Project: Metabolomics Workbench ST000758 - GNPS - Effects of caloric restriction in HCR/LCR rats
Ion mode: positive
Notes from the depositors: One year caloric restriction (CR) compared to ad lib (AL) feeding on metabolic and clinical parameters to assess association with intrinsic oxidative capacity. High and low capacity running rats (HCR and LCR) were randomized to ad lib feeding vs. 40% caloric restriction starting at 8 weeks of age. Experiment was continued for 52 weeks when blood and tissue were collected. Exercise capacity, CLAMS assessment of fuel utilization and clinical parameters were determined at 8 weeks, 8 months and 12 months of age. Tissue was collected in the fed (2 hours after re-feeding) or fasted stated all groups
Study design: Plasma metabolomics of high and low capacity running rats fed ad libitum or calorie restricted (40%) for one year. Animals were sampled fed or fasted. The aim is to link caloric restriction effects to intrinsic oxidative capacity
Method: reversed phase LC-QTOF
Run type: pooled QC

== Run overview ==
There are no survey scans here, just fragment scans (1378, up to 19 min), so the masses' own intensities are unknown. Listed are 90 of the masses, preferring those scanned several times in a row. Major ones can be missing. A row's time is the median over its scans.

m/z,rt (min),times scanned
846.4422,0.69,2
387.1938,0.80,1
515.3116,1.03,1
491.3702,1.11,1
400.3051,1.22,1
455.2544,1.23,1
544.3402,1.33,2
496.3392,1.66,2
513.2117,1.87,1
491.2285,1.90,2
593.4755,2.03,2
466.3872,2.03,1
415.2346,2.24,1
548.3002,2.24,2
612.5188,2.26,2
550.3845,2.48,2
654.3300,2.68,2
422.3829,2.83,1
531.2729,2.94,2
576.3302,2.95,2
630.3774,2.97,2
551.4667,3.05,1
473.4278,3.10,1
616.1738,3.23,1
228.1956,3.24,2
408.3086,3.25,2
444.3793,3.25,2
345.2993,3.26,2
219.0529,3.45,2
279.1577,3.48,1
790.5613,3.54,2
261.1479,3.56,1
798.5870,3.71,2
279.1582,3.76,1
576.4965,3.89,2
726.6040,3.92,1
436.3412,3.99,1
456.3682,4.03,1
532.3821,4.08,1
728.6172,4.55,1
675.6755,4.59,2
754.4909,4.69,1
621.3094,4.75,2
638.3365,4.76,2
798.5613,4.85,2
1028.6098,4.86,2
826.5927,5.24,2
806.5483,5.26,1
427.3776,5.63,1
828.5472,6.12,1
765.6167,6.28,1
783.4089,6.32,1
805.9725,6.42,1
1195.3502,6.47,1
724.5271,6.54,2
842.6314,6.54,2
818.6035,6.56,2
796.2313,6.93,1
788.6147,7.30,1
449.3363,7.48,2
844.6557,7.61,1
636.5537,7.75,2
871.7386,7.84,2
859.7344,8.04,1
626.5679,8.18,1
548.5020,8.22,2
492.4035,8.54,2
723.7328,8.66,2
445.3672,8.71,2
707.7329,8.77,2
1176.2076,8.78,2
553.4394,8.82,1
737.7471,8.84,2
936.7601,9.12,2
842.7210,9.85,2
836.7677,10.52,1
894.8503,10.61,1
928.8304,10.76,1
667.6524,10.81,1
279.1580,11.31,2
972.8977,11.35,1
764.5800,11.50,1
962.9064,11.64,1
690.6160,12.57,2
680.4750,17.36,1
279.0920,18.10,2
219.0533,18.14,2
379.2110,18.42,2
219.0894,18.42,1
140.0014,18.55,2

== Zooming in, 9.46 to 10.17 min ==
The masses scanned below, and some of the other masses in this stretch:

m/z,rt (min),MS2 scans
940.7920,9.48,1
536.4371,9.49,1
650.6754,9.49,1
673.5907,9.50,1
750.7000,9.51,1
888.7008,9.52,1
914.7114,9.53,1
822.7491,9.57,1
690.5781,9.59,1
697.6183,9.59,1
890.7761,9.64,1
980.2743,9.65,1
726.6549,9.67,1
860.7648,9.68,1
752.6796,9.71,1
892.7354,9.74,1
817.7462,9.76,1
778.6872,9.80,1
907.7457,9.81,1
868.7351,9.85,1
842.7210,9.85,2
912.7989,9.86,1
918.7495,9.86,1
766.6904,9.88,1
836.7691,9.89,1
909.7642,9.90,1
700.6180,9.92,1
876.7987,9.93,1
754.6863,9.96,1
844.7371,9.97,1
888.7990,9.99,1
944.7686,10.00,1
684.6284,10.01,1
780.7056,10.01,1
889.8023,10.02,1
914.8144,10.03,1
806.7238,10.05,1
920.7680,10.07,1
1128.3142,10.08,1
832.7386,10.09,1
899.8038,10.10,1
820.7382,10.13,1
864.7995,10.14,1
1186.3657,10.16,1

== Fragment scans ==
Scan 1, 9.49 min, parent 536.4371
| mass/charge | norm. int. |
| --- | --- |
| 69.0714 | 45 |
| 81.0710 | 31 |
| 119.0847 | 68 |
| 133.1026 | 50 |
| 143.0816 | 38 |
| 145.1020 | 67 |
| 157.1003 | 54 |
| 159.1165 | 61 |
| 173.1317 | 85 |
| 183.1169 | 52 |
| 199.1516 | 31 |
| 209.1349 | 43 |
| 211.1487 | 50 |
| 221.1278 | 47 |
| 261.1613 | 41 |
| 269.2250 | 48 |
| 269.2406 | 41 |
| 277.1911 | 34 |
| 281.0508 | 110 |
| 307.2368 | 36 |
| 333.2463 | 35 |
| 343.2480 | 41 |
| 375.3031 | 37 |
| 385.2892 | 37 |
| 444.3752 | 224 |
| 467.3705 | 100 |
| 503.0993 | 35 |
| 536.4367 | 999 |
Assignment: Fragments with one fitting formula: 159.1165 C12H15+, 145.1020 C11H13+, 143.0816 C6H11N2O2+. No confident formula. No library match.

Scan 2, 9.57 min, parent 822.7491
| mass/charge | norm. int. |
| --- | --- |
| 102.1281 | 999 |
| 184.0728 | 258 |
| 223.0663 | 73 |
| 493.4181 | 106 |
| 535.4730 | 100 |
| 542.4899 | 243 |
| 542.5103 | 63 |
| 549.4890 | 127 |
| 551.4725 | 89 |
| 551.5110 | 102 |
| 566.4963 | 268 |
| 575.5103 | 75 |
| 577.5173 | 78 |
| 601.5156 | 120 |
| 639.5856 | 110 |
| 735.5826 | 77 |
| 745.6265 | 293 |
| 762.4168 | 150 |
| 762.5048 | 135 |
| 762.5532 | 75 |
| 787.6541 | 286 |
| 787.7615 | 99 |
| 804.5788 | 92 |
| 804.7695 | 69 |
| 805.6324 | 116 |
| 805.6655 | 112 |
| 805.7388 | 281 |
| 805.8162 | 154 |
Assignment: Composition C51H100NO6+; not identified further. This scan alone may not settle the call.

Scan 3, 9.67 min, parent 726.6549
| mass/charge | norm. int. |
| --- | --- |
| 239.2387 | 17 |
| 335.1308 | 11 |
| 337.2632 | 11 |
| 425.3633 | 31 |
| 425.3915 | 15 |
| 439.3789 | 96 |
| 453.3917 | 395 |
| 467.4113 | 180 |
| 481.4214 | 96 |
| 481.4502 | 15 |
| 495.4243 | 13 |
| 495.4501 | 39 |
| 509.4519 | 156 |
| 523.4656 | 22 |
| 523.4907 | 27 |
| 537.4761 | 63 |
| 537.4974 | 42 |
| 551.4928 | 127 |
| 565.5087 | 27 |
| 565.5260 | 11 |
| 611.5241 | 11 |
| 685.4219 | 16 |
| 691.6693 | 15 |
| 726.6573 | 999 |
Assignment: Composition C44H88NO6+; not identified further. Class: Glycerolipids.
Fragment ions: 239.2387 = C16H31O+ | 425.3633 = C26H49O4+ | 439.3789 = C27H51O4+ | 453.3917 = C28H53O4+ | 467.4113 = C29H55O4+ | 726.6573 = precursor

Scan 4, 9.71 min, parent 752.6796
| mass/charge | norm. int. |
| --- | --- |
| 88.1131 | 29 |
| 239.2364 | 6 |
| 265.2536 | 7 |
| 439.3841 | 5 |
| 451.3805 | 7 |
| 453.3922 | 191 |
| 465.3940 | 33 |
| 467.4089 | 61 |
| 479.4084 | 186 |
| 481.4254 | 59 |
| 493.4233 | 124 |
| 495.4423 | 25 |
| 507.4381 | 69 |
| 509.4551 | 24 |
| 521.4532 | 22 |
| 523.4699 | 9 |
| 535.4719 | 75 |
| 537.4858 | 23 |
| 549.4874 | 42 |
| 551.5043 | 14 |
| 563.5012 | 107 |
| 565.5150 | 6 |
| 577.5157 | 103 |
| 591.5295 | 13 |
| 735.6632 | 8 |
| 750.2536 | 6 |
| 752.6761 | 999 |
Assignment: Composition C46H90NO6+; not identified further. Class: Glycerolipids.
Fragment ions: 453.3922 = C28H53O4+ | 465.3940 = C29H53O4+ | 467.4089 = C29H55O4+ | 479.4084 = C30H55O4+ | 481.4254 = C30H57O4+ | 493.4233 = C31H57O4+ | 495.4423 = C31H59O4+ | 507.4381 = C32H59O4+ | 509.4551 = C32H61O4+ | 523.4699 = C33H63O4+ | 535.4719 = C34H63O4+ | 537.4858 = C34H65O4+ | 549.4874 = C35H65O4+ | 551.5043 = C35H67O4+ | 563.5012 = C36H67O4+ (loss of C10H23NO2) | 577.5157 = C37H69O4+ (loss of C9H21NO2) | 752.6761 = precursor

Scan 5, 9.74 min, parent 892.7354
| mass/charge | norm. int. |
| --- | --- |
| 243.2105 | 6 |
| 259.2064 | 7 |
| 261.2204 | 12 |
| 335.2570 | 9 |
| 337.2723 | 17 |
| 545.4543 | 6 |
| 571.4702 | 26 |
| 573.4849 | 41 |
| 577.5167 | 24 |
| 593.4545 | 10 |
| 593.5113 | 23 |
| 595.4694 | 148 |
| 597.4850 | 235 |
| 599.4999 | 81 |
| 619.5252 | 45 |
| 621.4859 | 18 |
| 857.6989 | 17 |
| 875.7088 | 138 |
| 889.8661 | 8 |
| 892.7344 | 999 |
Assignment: [M+NH4]+ of TG 54:8, C57H94O6 (rule-based lipid annotation).
Fragment ions: 261.2204 = C18H29O+ | 337.2723 = C21H37O3+ | 571.4702 = C37H63O4+ | 573.4849 = C37H65O4+ | 577.5167 = C37H69O4+ | 593.4545 = C39H61O4+ | 593.5113 = C37H69O5+ | 595.4694 = C39H63O4+ | 597.4850 = C39H65O4+ | 599.4999 = C39H67O4+ | 621.4859 = C41H65O4+ | 857.6989 = C57H93O5+ (loss of H2O + NH3) | 875.7088 = C57H95O6+ (loss of NH3) | 892.7344 = precursor

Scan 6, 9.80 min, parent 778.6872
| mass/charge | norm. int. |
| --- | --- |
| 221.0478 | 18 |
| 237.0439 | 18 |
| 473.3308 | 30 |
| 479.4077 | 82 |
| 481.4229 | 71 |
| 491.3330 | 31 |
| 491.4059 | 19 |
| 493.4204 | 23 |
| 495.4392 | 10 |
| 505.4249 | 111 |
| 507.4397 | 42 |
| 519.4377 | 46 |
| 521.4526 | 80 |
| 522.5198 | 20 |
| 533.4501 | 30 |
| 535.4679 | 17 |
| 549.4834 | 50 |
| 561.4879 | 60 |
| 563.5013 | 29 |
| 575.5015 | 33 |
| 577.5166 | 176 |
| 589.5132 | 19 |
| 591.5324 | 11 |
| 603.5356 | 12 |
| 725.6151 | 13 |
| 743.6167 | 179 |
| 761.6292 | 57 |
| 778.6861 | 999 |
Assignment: triacylglycerol; TG 45:2; C48H88O6; [M+NH4]+.
Fragment ions: 479.4077 = C30H55O4+ | 481.4229 = C30H57O4+ | 495.4392 = C31H59O4+ | 505.4249 = C32H57O4+ | 507.4397 = C32H59O4+ | 561.4879 = C36H65O4+ | 563.5013 = C36H67O4+ | 575.5015 = C37H67O4+ | 577.5166 = C37H69O4+ | 591.5324 = C38H71O4+ (loss of C10H21NO2) | 603.5356 = C39H71O4+ (loss of C9H21NO2) | 778.6861 = precursor

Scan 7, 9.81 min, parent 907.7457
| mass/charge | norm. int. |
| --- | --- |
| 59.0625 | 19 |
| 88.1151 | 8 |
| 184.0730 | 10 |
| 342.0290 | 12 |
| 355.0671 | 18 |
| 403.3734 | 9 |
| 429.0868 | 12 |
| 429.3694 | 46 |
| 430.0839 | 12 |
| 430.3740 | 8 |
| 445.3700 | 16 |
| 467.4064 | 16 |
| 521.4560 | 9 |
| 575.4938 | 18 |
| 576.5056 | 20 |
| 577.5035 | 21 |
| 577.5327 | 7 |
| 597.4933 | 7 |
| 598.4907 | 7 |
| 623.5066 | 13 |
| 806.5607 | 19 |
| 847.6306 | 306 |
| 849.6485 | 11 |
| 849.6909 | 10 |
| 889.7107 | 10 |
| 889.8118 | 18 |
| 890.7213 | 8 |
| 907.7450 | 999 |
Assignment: Tentative composition C57H99N2O6+. This ion alone may not settle the call.

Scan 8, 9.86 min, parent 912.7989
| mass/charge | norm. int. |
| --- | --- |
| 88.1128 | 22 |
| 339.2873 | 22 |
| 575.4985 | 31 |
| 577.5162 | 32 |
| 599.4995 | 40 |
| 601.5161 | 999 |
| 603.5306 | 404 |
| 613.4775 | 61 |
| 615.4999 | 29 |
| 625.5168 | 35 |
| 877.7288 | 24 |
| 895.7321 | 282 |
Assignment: triacylglycerol; TG 55:5; C58H102O6; [M+NH4]+.
Fragment ions: 601.5161 = C39H69O4+

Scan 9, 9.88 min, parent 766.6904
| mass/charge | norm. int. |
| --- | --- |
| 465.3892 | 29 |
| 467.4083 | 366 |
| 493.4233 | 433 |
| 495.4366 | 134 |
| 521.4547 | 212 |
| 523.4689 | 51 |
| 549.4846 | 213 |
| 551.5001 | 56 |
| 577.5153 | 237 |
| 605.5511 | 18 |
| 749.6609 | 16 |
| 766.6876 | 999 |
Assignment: triacylglycerol; TG 44:1; C47H88O6; [M+NH4]+.
Fragment ions: 467.4083 = C29H55O4+ | 493.4233 = C31H57O4+ | 521.4547 = C33H61O4+ | 549.4846 = C35H65O4+ | 605.5511 = C39H73O4+ (loss of C8H19NO2) | 766.6876 = precursor

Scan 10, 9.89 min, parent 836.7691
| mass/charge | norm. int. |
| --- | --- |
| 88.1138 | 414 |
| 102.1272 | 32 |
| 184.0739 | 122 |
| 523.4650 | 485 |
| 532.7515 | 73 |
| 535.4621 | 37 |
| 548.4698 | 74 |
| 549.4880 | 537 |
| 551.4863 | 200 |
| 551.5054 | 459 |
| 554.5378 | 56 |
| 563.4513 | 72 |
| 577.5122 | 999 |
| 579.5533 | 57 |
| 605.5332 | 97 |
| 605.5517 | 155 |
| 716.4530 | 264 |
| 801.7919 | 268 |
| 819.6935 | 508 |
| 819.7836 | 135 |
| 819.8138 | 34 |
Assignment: Tentative composition C52H102NO6+. This scan alone may not settle the call.

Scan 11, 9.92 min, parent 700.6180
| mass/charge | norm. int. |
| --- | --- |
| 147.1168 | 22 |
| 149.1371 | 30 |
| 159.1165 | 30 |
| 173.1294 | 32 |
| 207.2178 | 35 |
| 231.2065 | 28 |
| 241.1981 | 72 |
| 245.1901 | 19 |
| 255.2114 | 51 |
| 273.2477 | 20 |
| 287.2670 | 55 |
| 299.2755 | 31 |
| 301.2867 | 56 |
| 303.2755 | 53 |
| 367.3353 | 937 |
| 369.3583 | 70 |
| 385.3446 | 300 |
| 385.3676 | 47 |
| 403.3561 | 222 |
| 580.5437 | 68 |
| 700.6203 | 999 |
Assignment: Tentative composition C45H82NO4+.
Fragment ions: 255.2114 = C19H27+ | 367.3353 = C27H43+ | 385.3446 = C27H45O+ | 385.3676 = C24H49O3+ | 403.3561 = C27H47O2+ | 580.5437 = C40H70NO+ (loss of C5H12O3) | 700.6203 = precursor
Ranked candidates for C45H78O4 [M+NH4]+: CCCCCCCCC1OC1CCCCCCCC(=O)OC1CCC2(C)C3CCC4(C)C(C(C)CCCC(C)C)CCC4C3CC3OC32C1, p=0.13 | CCCCCCC(O)CC=CCCCCCCCC(=O)OC1CC(O)CC2=CCC3C4CCC(C(C)CCCC(C)C)C4(C)CCC3C21C, p=0.11 | CCCCCC=CCC=CCCCCCCCC(=O)OC1CCC2(C)C3CCC4(C)C(C(C)CCCC(C)C)CCC4C3CC(O)C2(O)C1 (in silico), p=0.05 | CCCCCC=CCC=CCCCCCCCC(=O)OC1CC2C3CCC(C(C)CCCC(C)C)C3(C)CCC2C2(C)CCC(O)CC12O (in silico), p=0.03 | not listed, p=0.68

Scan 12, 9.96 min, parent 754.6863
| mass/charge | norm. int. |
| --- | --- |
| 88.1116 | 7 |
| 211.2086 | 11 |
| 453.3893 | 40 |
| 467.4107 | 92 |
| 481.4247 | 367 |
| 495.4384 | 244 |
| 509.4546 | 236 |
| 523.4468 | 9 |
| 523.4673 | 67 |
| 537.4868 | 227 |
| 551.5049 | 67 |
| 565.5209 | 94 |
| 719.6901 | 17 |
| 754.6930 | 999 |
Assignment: Level 3: TG 43:0 | C46H88O6 | [M+NH4]+.
Fragment ions: 467.4107 = C29H55O4+ | 481.4247 = C30H57O4+ | 495.4384 = C31H59O4+ | 509.4546 = C32H61O4+ | 537.4868 = C34H65O4+ | 551.5049 = C35H67O4+ | 565.5209 = C36H69O4+ (loss of C10H23NO2) | 754.6930 = precursor

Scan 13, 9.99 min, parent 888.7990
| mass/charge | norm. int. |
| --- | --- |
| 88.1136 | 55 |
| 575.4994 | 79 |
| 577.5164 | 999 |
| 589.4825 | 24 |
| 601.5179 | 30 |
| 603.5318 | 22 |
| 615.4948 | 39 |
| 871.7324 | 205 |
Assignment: C56H106NO6+; most likely C56H102O6 as [M+NH4]+. No structure assigned.
Fragment ions: 577.5164 = C37H69O4+

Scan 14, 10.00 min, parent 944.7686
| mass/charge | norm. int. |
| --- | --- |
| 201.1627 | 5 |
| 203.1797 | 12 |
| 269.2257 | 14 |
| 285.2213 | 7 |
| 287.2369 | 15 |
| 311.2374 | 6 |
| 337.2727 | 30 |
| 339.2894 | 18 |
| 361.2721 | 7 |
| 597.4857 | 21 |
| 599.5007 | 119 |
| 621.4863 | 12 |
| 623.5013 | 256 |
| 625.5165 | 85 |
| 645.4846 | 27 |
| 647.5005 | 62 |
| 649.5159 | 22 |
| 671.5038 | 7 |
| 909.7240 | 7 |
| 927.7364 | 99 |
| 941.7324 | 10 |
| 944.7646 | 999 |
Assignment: Composition C61H102NO6+; not identified further. Class: Glycerolipids.
Fragment ions: 203.1797 = C15H23+ | 269.2257 = C20H29+ | 287.2369 = C20H31O+ | 337.2727 = C21H37O3+ | 339.2894 = C21H39O3+ | 597.4857 = C39H65O4+ | 599.5007 = C39H67O4+ | 621.4863 = C41H65O4+ | 623.5013 = C41H67O4+ | 625.5165 = C41H69O4+ | 645.4846 = C43H65O4+ | 647.5005 = C43H67O4+ | 649.5159 = C43H69O4+ | 944.7646 = precursor

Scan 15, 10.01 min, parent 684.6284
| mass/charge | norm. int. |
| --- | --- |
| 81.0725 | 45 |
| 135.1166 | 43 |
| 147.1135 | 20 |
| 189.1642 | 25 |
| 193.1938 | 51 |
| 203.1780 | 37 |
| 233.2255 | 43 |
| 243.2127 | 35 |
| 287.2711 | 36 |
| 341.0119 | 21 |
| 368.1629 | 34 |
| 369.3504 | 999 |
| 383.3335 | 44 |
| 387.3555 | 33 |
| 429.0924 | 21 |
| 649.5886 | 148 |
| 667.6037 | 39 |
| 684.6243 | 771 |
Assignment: Composition C45H82NO3+; not identified further.
Fragment ions: 135.1166 = C10H15+ | 233.2255 = C17H29+ | 369.3504 = C27H45+ | 383.3335 = C27H43O+ | 649.5886 = C45H77O2+ (loss of H2O + NH3) | 684.6243 = precursor

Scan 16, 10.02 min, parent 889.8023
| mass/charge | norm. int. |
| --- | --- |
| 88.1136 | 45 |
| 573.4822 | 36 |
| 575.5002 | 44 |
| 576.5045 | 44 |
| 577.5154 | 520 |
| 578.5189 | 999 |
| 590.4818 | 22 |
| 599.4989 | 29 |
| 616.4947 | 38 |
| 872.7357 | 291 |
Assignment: Composition C56H106NO6+; not identified further. What was isolated is the M+1 isotope of that ion.

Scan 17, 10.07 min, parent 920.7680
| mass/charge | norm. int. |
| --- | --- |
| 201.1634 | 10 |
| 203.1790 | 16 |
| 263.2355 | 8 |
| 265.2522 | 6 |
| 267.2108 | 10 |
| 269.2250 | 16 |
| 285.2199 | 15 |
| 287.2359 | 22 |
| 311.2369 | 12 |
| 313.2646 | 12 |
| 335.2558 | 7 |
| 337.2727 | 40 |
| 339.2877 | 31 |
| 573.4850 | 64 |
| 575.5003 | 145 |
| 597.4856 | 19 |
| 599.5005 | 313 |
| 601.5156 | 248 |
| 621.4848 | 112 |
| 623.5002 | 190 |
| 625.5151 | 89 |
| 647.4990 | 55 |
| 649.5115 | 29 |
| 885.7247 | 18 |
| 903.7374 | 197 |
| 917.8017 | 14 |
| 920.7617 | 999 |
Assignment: Formula only (level 4): ion C59H102NO6+; adduct uncertain.
Fragment ions: 203.1790 = C15H23+ | 269.2250 = C20H29+ | 285.2199 = C20H29O+ | 287.2359 = C20H31O+ | 337.2727 = C21H37O3+ | 339.2877 = C21H39O3+ | 573.4850 = C37H65O4+ | 575.5003 = C37H67O4+ | 597.4856 = C39H65O4+ | 599.5005 = C39H67O4+ | 601.5156 = C39H69O4+ | 621.4848 = C41H65O4+ | 623.5002 = C41H67O4+ | 920.7617 = precursor

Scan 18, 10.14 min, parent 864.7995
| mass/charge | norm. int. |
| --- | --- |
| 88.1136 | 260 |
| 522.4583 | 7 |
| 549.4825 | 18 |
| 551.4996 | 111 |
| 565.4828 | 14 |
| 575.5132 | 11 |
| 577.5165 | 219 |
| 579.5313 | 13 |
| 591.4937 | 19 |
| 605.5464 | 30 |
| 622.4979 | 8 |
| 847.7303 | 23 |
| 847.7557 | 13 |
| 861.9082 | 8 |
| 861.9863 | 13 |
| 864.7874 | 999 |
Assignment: Precursor ion composition C54H106NO6+; no structure assigned.
Fragment ions: 565.4828 = C35H65O5+ | 577.5165 = C37H69O4+ | 579.5313 = C37H71O4+

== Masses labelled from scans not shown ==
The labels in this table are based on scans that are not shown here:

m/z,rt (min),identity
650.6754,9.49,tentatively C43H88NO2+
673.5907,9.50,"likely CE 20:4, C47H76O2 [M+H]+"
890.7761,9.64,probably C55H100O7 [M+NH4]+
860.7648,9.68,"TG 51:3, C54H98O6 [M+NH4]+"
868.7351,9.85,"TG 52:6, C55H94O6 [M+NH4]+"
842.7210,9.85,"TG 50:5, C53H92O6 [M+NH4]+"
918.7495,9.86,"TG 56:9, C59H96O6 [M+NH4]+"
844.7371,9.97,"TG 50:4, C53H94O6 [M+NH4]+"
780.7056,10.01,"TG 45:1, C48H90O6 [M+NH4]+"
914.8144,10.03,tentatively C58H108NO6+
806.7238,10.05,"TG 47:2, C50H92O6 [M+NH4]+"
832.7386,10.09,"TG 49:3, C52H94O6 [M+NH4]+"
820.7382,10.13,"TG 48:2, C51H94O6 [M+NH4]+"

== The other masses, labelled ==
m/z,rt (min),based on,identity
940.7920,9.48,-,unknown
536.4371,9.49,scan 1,unknown
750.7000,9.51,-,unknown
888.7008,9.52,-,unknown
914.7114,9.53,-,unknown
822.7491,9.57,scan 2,probably C51H100NO6+
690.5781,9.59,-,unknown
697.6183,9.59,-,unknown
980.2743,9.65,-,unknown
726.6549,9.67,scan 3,C44H88NO6+
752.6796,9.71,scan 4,C46H90NO6+
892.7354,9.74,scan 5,"TG 54:8, C57H94O6 [M+NH4]+"
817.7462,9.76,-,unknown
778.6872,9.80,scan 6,"TG 45:2, C48H88O6 [M+NH4]+"
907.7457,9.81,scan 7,tentatively C57H99N2O6+
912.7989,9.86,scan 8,"TG 55:5, C58H102O6 [M+NH4]+"
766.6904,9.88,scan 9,"TG 44:1, C47H88O6 [M+NH4]+"
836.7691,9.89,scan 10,tentatively C52H102NO6+
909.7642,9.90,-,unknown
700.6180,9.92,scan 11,tentatively C45H82NO4+
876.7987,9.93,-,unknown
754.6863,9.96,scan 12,"TG 43:0, C46H88O6 [M+NH4]+"
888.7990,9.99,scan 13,probably C56H102O6 [M+NH4]+
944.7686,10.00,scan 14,C61H102NO6+
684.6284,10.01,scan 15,C45H82NO3+
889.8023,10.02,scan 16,perhaps an isotope peak of C56H106NO6+
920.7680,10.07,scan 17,C59H102NO6+
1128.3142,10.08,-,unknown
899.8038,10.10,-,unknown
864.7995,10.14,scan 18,C54H106NO6+
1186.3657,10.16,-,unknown